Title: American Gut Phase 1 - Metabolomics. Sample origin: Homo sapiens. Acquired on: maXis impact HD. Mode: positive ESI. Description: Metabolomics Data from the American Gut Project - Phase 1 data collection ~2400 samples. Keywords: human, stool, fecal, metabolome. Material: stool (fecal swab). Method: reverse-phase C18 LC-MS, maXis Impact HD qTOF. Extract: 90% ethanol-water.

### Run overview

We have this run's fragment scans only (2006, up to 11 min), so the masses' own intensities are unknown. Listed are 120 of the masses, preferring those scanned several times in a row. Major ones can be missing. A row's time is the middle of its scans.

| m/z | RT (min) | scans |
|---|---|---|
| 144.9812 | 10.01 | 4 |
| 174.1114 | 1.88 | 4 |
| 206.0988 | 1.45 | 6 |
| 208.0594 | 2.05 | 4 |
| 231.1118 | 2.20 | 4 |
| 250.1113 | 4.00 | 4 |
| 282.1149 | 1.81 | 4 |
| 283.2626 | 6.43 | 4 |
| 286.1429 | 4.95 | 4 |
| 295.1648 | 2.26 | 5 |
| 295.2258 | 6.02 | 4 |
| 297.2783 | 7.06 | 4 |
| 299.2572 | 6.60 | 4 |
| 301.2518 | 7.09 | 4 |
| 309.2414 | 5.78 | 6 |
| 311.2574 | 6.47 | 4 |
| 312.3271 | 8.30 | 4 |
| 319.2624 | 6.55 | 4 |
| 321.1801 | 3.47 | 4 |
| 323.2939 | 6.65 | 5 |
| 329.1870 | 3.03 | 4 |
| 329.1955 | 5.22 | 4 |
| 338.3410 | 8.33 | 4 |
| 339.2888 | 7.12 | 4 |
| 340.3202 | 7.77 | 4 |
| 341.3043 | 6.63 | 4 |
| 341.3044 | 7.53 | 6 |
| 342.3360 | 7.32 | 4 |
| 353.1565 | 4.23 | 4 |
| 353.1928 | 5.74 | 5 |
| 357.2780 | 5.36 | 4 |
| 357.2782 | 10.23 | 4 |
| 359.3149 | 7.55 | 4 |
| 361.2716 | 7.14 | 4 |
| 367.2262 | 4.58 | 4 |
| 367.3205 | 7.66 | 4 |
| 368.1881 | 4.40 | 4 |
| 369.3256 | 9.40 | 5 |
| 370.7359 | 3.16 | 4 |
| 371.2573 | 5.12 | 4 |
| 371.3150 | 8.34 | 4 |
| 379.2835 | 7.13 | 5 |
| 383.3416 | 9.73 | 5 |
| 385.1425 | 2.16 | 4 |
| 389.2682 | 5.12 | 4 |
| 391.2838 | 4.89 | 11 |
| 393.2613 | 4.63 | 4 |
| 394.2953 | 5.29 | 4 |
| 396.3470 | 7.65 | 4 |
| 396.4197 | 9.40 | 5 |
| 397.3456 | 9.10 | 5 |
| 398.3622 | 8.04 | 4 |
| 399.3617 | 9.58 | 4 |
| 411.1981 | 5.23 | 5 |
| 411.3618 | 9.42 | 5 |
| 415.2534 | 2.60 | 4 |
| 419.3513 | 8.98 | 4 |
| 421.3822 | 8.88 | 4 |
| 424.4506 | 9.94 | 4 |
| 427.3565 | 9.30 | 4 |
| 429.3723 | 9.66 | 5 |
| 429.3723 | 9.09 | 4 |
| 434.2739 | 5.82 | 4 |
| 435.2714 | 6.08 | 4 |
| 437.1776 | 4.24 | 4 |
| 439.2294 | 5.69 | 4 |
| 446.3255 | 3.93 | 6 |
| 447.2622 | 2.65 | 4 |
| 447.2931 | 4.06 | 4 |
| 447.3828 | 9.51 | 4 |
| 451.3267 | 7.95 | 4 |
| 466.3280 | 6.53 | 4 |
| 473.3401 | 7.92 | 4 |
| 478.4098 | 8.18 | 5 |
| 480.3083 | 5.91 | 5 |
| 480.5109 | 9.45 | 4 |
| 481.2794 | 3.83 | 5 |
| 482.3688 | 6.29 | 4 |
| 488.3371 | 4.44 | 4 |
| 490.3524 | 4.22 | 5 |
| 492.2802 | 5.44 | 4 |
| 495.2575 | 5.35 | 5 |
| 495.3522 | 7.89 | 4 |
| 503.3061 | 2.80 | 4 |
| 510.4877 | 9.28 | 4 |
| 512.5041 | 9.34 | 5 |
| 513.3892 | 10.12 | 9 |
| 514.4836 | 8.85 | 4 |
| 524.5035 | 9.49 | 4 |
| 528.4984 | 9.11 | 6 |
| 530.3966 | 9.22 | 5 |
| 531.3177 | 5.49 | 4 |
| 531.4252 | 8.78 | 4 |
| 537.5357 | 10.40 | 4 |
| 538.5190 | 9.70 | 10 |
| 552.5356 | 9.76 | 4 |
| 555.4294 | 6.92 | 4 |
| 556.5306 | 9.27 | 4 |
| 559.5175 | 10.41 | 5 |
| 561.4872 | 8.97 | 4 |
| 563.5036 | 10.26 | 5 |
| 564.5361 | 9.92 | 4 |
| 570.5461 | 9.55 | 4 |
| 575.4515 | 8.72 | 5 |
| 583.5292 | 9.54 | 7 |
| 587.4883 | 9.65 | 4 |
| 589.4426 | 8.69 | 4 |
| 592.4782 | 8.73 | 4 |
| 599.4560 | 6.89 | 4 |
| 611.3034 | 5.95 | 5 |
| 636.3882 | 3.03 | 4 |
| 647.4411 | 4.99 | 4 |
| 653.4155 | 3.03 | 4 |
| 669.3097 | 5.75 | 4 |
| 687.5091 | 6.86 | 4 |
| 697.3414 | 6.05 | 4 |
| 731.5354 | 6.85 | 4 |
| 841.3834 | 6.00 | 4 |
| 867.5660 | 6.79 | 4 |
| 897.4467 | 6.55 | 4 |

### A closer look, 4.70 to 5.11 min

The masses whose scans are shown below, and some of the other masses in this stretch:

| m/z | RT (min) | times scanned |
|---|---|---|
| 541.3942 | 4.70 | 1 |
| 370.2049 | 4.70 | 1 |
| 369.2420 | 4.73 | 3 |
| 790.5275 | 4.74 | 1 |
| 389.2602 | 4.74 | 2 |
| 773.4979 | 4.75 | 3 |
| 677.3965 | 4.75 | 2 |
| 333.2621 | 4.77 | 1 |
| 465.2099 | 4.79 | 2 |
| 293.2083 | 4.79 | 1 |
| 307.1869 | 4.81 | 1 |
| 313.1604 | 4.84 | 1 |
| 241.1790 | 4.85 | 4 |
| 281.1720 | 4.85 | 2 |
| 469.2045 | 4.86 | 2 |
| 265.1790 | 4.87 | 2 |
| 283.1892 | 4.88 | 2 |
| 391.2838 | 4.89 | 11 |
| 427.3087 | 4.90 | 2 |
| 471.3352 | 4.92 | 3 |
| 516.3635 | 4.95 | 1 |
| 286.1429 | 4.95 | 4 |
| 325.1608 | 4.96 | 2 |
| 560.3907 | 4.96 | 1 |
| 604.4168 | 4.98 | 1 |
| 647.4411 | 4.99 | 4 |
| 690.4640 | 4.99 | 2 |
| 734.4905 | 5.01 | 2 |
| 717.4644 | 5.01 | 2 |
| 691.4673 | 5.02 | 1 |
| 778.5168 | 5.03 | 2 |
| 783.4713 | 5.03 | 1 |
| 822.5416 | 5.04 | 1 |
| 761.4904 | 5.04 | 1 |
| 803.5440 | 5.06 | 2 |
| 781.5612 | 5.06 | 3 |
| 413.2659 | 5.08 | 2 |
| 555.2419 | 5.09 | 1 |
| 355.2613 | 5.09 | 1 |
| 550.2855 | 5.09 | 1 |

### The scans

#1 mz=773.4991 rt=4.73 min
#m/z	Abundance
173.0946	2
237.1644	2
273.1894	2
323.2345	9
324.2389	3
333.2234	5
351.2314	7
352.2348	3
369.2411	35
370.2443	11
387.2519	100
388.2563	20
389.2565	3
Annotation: Composition C48H69O8+; not identified further. Class: Steroids and steroid derivatives.
Peak assignments:
m/z 323.2345 C23H31O+
m/z 333.2234 C17H33O6+
m/z 351.2314 C24H31O2+
m/z 369.2411 C24H33O3+
m/z 387.2519 C24H35O4+

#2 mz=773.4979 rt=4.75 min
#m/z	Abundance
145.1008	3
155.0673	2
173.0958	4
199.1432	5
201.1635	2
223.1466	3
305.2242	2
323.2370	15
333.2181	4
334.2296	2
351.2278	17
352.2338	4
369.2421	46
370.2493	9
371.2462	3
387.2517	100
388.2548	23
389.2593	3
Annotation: Composition C48H69O8+; not identified further. Class: Steroids and steroid derivatives.
Peak assignments:
m/z 173.0958 C12H13O+
m/z 323.2370 C23H31O+
m/z 351.2278 C24H31O2+
m/z 369.2421 C24H33O3+
m/z 387.2517 C24H35O4+

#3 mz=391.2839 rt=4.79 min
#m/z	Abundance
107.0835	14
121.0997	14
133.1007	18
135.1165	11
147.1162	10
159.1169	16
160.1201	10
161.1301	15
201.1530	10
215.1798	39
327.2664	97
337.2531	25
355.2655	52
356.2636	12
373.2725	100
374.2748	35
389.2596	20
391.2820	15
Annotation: [M+H]+ of C24H38O4; a weak lead is 12-Ketolithocholic acid, CC(CCC(=O)O)C1CCC2C3CCC4CC(O)CCC4(C)C3CC(=O)C12C or something close to it.
Candidates for C24H38O4 [M+H]+, with the chance of each:
12-Ketolithocholic acid, CC(CCC(=O)O)C1CCC2C3CCC4CC(O)CCC4(C)C3CC(=O)C12C, p=0.23
3beta-Hydroxy-11-oxo-5beta-cholan-24-oic Acid, CC(CCC(=O)O)C1CCC2C3CCC4CC(O)CCC4(C)C3C(=O)CC12C, p=0.08
3a,7k-chenodeoxy-cholic-acid, CC(CCC(=O)O)C1CCC2C3C(=O)CC4CC(O)CCC4(C)C3CCC12C, p=0.05
not listed, p=0.64
Peak assignments:
m/z 107.0835 C8H11+
m/z 121.0997 C9H13+
m/z 133.1007 C10H13+
m/z 135.1165 C10H15+
m/z 147.1162 C11H15+
m/z 159.1169 C12H15+
m/z 161.1301 C12H17+
m/z 215.1798 C16H23+
m/z 327.2664 C23H35O+ loss of CH2O2 + H2O
m/z 337.2531 C24H33O+ loss of 3 H2O
m/z 373.2725 C24H37O3+ loss of H2O
m/z 391.2820 C24H39O4+ precursor

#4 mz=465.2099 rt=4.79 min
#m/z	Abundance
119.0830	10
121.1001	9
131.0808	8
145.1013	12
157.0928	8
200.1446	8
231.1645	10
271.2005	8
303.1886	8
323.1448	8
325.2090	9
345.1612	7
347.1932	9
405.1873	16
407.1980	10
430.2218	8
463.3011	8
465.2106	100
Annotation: Tentative composition C22H34NaO9+. A better scan would help confirm this.

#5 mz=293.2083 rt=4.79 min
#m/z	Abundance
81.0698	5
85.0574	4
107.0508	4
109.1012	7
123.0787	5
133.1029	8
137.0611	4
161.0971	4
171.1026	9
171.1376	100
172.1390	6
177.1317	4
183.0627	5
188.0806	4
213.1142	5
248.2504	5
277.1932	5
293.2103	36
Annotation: Tentative composition C18H29O3+. A better scan would help confirm this.
Peak assignments:
m/z 81.0698 C6H9+
m/z 109.1012 C8H13+
m/z 123.0787 C8H11O+
m/z 171.1376 C10H19O2+
m/z 293.2103 C18H29O3+ precursor

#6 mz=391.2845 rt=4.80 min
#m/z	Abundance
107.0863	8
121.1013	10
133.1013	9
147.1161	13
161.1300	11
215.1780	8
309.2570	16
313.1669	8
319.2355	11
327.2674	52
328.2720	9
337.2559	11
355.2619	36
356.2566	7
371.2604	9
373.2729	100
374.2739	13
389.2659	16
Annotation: Composition C24H39O4+; not identified further.
Peak assignments:
m/z 107.0863 C8H11+
m/z 121.1013 C9H13+
m/z 133.1013 C10H13+
m/z 147.1161 C11H15+
m/z 161.1300 C12H17+
m/z 215.1780 C16H23+
m/z 309.2570 C23H33+
m/z 327.2674 C23H35O+ loss of CH2O2 + H2O
m/z 355.2619 C24H35O2+ loss of 2 H2O
m/z 373.2729 C24H37O3+ loss of H2O

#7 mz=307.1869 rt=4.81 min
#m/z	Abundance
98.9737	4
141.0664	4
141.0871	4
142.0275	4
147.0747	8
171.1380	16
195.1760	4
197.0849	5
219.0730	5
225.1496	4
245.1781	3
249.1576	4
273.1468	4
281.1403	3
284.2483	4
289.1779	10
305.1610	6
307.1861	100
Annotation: By mass alone: 147.0747 C5H11N2O3+. Tentative formulas, best first: C14H23N6O2+ 0.08. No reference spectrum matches.

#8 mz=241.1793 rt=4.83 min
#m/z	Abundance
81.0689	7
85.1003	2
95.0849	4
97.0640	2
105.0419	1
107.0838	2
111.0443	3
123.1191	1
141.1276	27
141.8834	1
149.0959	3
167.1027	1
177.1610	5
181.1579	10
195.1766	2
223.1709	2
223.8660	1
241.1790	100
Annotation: Composition C14H25O3+; not identified further.
Peak assignments:
m/z 81.0689 C6H9+
m/z 85.1003 C6H13+
m/z 95.0849 C7H11+
m/z 97.0640 C6H9O+
m/z 107.0838 C8H11+
m/z 111.0443 C6H7O2+
m/z 141.1276 C9H17O+
m/z 181.1579 C12H21O+ loss of C2H4O2
m/z 241.1790 C14H25O3+ precursor

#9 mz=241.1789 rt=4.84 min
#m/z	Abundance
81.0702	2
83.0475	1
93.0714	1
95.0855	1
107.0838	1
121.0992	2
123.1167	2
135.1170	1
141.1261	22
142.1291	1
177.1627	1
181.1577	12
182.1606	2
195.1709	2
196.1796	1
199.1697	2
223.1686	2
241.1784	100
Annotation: Composition C14H25O3+; not identified further.
Peak assignments:
m/z 81.0702 C6H9+
m/z 83.0475 C5H7O+
m/z 95.0855 C7H11+
m/z 107.0838 C8H11+
m/z 121.0992 C9H13+
m/z 123.1167 C9H15+
m/z 135.1170 C10H15+
m/z 141.1261 C9H17O+
m/z 177.1627 C13H21+ loss of CH2O2 + H2O
m/z 181.1577 C12H21O+ loss of C2H4O2
m/z 199.1697 C12H23O2+ loss of C2H2O
m/z 223.1686 C14H23O2+ loss of H2O
m/z 241.1784 C14H25O3+ precursor

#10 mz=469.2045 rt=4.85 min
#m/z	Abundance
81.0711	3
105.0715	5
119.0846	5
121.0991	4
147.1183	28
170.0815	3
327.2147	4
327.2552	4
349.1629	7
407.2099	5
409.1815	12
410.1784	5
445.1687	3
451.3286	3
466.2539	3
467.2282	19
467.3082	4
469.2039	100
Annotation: Composition C21H34NaO10+; not identified further. A better scan would help confirm this.

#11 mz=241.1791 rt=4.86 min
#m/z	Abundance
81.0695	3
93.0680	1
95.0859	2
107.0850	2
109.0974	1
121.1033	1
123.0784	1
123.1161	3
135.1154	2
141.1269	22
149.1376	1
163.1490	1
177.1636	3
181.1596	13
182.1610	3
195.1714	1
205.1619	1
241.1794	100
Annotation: Likely formula C14H24O3 ([M+H]+, ion C14H25O3+).
Candidates for C14H24O3 [M+H]+, with the chance of each:
CCCCCCCCC(=O)CC1CCC(=O)O1 (in silico), p=0.19
not listed, p=0.81
Peak assignments:
m/z 81.0695 C6H9+
m/z 93.0680 C7H9+
m/z 95.0859 C7H11+
m/z 107.0850 C8H11+
m/z 123.0784 C8H11O+
m/z 123.1161 C9H15+
m/z 135.1154 C10H15+
m/z 141.1269 C9H17O+
m/z 177.1636 C13H21+ loss of CH2O2 + H2O
m/z 195.1714 C13H23O+ loss of CH2O2
m/z 241.1794 C14H25O3+ precursor

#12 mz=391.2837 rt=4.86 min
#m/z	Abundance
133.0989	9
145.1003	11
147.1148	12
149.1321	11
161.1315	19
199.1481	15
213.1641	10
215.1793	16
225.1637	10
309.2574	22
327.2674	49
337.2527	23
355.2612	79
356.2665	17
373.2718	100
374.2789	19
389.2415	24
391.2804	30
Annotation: Formula C24H38O4, ion [M+H]+. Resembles 12-Ketolithocholic acid (CC(CCC(=O)O)C1CCC2C3CCC4CC(O)CCC4(C)C3CC(=O)C12C) but not peak for peak; possibly an isomer. (Lipids and lipid-like molecules / Steroids and steroid derivatives).
Peak assignments:
m/z 133.0989 C10H13+
m/z 145.1003 C11H13+
m/z 147.1148 C11H15+
m/z 149.1321 C11H17+
m/z 161.1315 C12H17+
m/z 199.1481 C15H19+
m/z 213.1641 C16H21+
m/z 215.1793 C16H23+
m/z 309.2574 C23H33+
m/z 327.2674 C23H35O+ loss of CH2O2 + H2O
m/z 337.2527 C24H33O+ loss of 3 H2O
m/z 355.2612 C24H35O2+ loss of 2 H2O
m/z 373.2718 C24H37O3+ loss of H2O
m/z 391.2804 C24H39O4+ precursor

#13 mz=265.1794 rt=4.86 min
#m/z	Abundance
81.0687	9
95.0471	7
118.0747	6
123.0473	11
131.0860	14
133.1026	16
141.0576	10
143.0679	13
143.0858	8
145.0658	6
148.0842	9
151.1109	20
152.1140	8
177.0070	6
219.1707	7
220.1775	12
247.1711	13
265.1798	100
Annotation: Composition C16H25O3+; not identified further.

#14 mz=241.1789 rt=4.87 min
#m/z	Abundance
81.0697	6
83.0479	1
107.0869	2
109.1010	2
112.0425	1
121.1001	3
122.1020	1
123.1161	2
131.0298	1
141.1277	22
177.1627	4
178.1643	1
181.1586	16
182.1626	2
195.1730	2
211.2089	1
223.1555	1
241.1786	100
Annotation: Likely formula C14H24O3 ([M+H]+, ion C14H25O3+).
Candidates for C14H24O3 [M+H]+, with the chance of each:
CCCCCCCCC(=O)CC1CCC(=O)O1 (in silico), p=0.19
not listed, p=0.81
Peak assignments:
m/z 81.0697 C6H9+
m/z 83.0479 C5H7O+
m/z 109.1010 C8H13+
m/z 121.1001 C9H13+
m/z 123.1161 C9H15+
m/z 141.1277 C9H17O+
m/z 177.1627 C13H21+ loss of CH2O2 + H2O
m/z 181.1586 C12H21O+ loss of C2H4O2
m/z 195.1730 C13H23O+ loss of CH2O2
m/z 241.1786 C14H25O3+ precursor

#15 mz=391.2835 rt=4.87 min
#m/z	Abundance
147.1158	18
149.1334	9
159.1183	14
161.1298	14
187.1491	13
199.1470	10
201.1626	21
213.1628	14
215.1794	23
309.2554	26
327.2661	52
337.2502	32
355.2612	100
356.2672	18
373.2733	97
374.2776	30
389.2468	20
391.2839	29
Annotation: [M+H]+ of C24H38O4. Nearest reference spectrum 12-Ketolithocholic acid, CC(CCC(=O)O)C1CCC2C3CCC4CC(O)CCC4(C)C3CC(=O)C12C; the fit is partial, so an isomer is as likely.
Peak assignments:
m/z 147.1158 C11H15+
m/z 199.1470 C15H19+
m/z 201.1626 C15H21+
m/z 213.1628 C16H21+
m/z 215.1794 C16H23+
m/z 309.2554 C23H33+
m/z 327.2661 C23H35O+ loss of CH2O2 + H2O
m/z 337.2502 C24H33O+ loss of 3 H2O
m/z 355.2612 C24H35O2+ loss of 2 H2O
m/z 373.2733 C24H37O3+ loss of H2O
m/z 391.2839 C24H39O4+ precursor

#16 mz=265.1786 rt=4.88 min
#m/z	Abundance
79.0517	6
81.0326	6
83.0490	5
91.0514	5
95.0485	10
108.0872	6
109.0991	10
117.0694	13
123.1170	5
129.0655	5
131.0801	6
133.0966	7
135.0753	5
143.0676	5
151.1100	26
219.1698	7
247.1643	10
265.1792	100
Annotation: Composition C16H25O3+; not identified further.

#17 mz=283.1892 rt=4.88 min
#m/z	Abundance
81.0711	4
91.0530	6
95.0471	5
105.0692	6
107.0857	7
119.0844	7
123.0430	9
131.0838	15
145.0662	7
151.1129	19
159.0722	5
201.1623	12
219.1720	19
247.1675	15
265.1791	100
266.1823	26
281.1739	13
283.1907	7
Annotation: Likely formula C16H26O4 ([M+H]+, ion C16H27O4+).
Candidates for C16H26O4 [M+H]+, with the chance of each:
CC1CCC2C(C)C(C)OC3OC4(C)CCC1C32OO4, p=0.14
Plymuthipyranone A, CCCCCCCC1CC(=O)C(=C(O)CCC)C(=O)O1, p=0.03
not listed, p=0.83
Peak assignments:
m/z 91.0530 C7H7+
m/z 105.0692 C8H9+
m/z 107.0857 C8H11+
m/z 119.0844 C9H11+
m/z 123.0430 C7H7O2+
m/z 131.0838 C10H11+
m/z 201.1623 C15H21+
m/z 219.1720 C15H23O+ loss of CH2O2 + H2O
m/z 247.1675 C16H23O2+ loss of 2 H2O
m/z 265.1791 C16H25O3+ loss of H2O
m/z 283.1907 C16H27O4+ precursor

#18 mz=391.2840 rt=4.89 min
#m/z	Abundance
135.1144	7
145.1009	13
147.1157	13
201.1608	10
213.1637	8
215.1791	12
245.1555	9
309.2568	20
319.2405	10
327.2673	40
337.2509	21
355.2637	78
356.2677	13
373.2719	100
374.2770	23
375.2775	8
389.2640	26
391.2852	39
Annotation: Composition C24H39O4+; not identified further. Class: Steroids and steroid derivatives.
Peak assignments:
m/z 145.1009 C11H13+
m/z 147.1157 C11H15+
m/z 201.1608 C15H21+
m/z 213.1637 C16H21+
m/z 215.1791 C16H23+
m/z 309.2568 C23H33+
m/z 319.2405 C24H31+
m/z 327.2673 C23H35O+ loss of CH2O2 + H2O
m/z 337.2509 C24H33O+ loss of 3 H2O
m/z 355.2637 C24H35O2+ loss of 2 H2O
m/z 373.2719 C24H37O3+ loss of H2O
m/z 391.2852 C24H39O4+ precursor

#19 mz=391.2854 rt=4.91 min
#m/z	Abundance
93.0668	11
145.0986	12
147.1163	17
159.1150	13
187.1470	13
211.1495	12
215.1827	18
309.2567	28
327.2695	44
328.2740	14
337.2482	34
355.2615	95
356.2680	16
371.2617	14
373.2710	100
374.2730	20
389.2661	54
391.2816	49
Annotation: Composition C24H39O4+; not identified further. Class: Steroids and steroid derivatives.
Peak assignments:
m/z 147.1163 C11H15+
m/z 159.1150 C12H15+
m/z 187.1470 C14H19+
m/z 309.2567 C23H33+
m/z 337.2482 C24H33O+ loss of 3 H2O
m/z 355.2615 C24H35O2+ loss of 2 H2O
m/z 373.2710 C24H37O3+ loss of H2O
m/z 391.2816 C24H39O4+ precursor

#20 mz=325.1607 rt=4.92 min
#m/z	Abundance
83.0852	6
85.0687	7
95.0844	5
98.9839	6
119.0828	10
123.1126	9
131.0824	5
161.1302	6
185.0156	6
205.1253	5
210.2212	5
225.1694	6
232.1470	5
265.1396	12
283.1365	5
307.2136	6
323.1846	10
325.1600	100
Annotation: Tentative composition C15H26NaO6+. A better scan would help confirm this.

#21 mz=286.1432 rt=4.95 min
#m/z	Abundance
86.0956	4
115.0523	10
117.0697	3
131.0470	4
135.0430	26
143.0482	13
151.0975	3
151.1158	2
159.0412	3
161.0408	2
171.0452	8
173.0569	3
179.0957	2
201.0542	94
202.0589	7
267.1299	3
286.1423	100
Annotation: Formula C17H19NO3, ion [M+H]+. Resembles Piperine (O1COc2cc(C=CC=CC(=O)N3CCCCC3)ccc21) but not peak for peak; possibly an isomer. Compound class: Alkaloids and derivatives.
Peak assignments:
m/z 115.0523 C9H7+
m/z 135.0430 C8H7O2+
m/z 143.0482 C10H7O+
m/z 201.0542 C12H9O3+ loss of C5H11N
m/z 286.1423 C17H20NO3+ precursor

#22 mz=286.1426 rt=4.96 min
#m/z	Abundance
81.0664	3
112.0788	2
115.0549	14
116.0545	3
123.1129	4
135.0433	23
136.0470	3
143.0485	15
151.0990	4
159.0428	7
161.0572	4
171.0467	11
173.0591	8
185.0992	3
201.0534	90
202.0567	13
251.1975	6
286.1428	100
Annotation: Formula C17H19NO3, ion [M+H]+. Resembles Piperine (O=C(C=CC=Cc1ccc2c(c1)OCO2)N1CCCCC1) but not peak for peak; possibly an isomer. Compound class: Alkaloids and derivatives.
Peak assignments:
m/z 115.0549 C9H7+
m/z 135.0433 C8H7O2+
m/z 143.0485 C10H7O+
m/z 159.0428 C10H7O2+
m/z 173.0591 C11H9O2+
m/z 201.0534 C12H9O3+ loss of C5H11N
m/z 286.1428 C17H20NO3+ precursor

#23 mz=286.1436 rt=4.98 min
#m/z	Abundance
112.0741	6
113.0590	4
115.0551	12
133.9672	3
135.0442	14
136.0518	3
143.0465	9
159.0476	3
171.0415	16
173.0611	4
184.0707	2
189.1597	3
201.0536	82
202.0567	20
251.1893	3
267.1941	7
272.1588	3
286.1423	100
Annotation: Composition C17H20NO3+; not identified further. Class: Benzodioxoles. A better scan would help confirm this.
Peak assignments:
m/z 112.0741 C6H10NO+
m/z 113.0590 C6H9O2+
m/z 135.0442 C8H7O2+
m/z 171.0415 C11H7O2+
m/z 201.0536 C12H9O3+ loss of C5H11N
m/z 286.1423 C17H20NO3+ precursor

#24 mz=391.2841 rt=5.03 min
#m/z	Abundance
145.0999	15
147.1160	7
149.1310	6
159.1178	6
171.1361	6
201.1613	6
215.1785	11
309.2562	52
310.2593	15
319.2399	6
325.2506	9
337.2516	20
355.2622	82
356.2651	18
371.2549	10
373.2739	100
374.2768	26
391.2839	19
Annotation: Formula C24H38O4, ion [M+H]+. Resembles 12-Ketolithocholic acid (C12CCC(C(C)CCC(=O)O)C1(C)C(=O)CC1C2CCC2CC(O)CCC21C) but not peak for peak; possibly an isomer. Class: Lipids and lipid-like molecules > Steroids and steroid derivatives.
Peak assignments:
m/z 145.0999 C11H13+
m/z 149.1310 C11H17+
m/z 201.1613 C15H21+
m/z 215.1785 C16H23+
m/z 309.2562 C23H33+
m/z 319.2399 C24H31+
m/z 337.2516 C24H33O+ loss of 3 H2O
m/z 355.2622 C24H35O2+ loss of 2 H2O
m/z 373.2739 C24H37O3+ loss of H2O
m/z 391.2839 C24H39O4+ precursor

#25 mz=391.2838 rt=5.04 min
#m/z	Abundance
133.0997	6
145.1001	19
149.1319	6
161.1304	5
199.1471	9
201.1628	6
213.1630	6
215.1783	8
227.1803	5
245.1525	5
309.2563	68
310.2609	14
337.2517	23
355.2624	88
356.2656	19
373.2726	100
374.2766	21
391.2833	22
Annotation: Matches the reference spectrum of 12-Ketolithocholic acid. Formula C24H38O4, ion [M+H]+, structure CC(CCC(=O)O)C1CCC2C3CCC4CC(O)CCC4(C)C3CC(=O)C12C. Compound class: Lipids and lipid-like molecules > Steroids and steroid derivatives.
Peak assignments:
m/z 145.1001 C11H13+
m/z 149.1319 C11H17+
m/z 161.1304 C12H17+
m/z 199.1471 C15H19+
m/z 201.1628 C15H21+
m/z 213.1630 C16H21+
m/z 215.1783 C16H23+
m/z 245.1525 C16H21O2+
m/z 309.2563 C23H33+
m/z 337.2517 C24H33O+ loss of 3 H2O
m/z 355.2624 C24H35O2+ loss of 2 H2O
m/z 373.2726 C24H37O3+ loss of H2O
m/z 391.2833 C24H39O4+ precursor

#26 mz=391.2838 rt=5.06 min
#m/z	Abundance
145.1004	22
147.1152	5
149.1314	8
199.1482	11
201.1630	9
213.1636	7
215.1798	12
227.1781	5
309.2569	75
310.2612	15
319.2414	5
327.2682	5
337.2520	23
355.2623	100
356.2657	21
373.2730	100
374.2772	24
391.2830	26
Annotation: [M+H]+, C24H38O4, C1CC2C(CC(=O)C3(C)C(C(C)CCC(=O)O)CCC23)C2(C)CCC(O)CC12, 12-Ketolithocholic acid [level 2] No standard was run, so an isomer is possible. Belongs to Steroids and steroid derivatives.
Peak assignments:
m/z 145.1004 C11H13+
m/z 149.1314 C11H17+
m/z 199.1482 C15H19+
m/z 201.1630 C15H21+
m/z 213.1636 C16H21+
m/z 215.1798 C16H23+
m/z 227.1781 C17H23+
m/z 309.2569 C23H33+
m/z 319.2414 C24H31+
m/z 327.2682 C23H35O+ loss of CH2O2 + H2O
m/z 337.2520 C24H33O+ loss of 3 H2O
m/z 355.2623 C24H35O2+ loss of 2 H2O
m/z 373.2730 C24H37O3+ loss of H2O
m/z 391.2830 C24H39O4+ precursor

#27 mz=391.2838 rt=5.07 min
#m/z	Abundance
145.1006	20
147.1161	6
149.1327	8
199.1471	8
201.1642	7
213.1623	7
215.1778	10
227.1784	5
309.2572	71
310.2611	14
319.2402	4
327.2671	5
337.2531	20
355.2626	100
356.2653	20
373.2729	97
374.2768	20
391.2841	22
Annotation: Putatively 12-Ketolithocholic acid (C24H38O4, [M+H]+): CC12CCC(O)CC1CCC1C2CC(=O)C2(C)C(C(C)CCC(=O)O)CCC12.
Peak assignments:
m/z 145.1006 C11H13+
m/z 149.1327 C11H17+
m/z 199.1471 C15H19+
m/z 201.1642 C15H21+
m/z 213.1623 C16H21+
m/z 215.1778 C16H23+
m/z 227.1784 C17H23+
m/z 309.2572 C23H33+
m/z 319.2402 C24H31+
m/z 327.2671 C23H35O+ loss of CH2O2 + H2O
m/z 337.2531 C24H33O+ loss of 3 H2O
m/z 355.2626 C24H35O2+ loss of 2 H2O
m/z 373.2729 C24H37O3+ loss of H2O
m/z 391.2841 C24H39O4+ precursor

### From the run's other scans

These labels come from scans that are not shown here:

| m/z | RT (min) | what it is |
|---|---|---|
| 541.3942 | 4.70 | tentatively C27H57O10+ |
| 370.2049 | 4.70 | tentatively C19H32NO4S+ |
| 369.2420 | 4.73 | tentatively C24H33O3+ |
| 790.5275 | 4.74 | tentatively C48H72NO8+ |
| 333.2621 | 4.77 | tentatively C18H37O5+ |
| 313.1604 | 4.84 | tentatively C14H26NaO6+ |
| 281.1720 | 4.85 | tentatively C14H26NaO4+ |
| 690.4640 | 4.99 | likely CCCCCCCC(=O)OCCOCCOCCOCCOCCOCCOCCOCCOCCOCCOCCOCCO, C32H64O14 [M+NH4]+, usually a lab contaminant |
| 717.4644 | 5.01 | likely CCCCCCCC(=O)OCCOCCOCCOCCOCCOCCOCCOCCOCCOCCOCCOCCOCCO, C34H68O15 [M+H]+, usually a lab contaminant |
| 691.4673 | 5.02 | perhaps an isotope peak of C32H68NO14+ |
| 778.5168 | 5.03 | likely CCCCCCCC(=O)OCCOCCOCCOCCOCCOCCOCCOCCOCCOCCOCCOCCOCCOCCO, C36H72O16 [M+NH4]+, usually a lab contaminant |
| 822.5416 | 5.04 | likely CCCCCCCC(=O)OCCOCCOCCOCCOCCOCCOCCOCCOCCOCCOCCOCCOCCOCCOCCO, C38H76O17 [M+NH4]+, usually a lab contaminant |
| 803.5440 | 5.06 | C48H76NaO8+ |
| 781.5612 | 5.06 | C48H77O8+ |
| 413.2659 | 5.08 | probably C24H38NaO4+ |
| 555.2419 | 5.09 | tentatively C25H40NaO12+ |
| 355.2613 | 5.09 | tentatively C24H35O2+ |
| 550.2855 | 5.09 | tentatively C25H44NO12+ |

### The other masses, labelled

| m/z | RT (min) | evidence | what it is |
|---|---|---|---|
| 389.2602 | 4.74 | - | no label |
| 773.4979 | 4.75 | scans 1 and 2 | C48H69O8+ |
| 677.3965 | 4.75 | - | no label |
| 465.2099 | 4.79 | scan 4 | tentatively C22H34NaO9+ |
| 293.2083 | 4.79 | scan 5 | tentatively C18H29O3+ |
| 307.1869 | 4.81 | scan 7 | no label |
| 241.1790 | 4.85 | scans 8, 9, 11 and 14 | probably C14H24O3 [M+H]+ |
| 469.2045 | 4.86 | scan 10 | probably C21H34NaO10+ |
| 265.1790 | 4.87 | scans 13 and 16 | probably C16H25O3+ |
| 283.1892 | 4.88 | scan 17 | probably C16H26O4 [M+H]+ |
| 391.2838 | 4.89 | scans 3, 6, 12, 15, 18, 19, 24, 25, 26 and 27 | putatively 12-Ketolithocholic acid, C24H38O4 [M+H]+ |
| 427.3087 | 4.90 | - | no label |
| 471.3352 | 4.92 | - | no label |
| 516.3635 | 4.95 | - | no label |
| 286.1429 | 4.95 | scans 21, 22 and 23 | tentatively Piperine or an isomer, C17H19NO3 [M+H]+ |
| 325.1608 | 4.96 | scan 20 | tentatively C15H26NaO6+ |
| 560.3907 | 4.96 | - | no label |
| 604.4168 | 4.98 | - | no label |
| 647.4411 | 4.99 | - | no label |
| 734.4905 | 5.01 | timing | probably [M+NH4]+ of the molecule that gives 717.4644 (C34H68O15), usually a lab contaminant |
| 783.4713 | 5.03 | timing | probably [M+Na]+ of the molecule that gives 778.5168 (C36H72O16), usually a lab contaminant |
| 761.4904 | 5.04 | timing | probably [M+H]+ of the molecule that gives 778.5168 (C36H72O16), usually a lab contaminant |

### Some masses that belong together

- At 5.01 min, 2 masses probably come from one molecule, likely CCCCCCCC(=O)OCCOCCOCCOCCOCCOCCOCCOCCOCCOCCOCCOCCOCCO (C34H68O15), usually a lab contaminant: 717.4644 [M+H]+ and 734.4905 [M+NH4]+.
- At 5.03 min, 3 masses probably come from one molecule, likely CCCCCCCC(=O)OCCOCCOCCOCCOCCOCCOCCOCCOCCOCCOCCOCCOCCOCCO (C36H72O16), usually a lab contaminant: 778.5168 [M+NH4]+, 761.4904 [M+H]+ and 783.4713 [M+Na]+.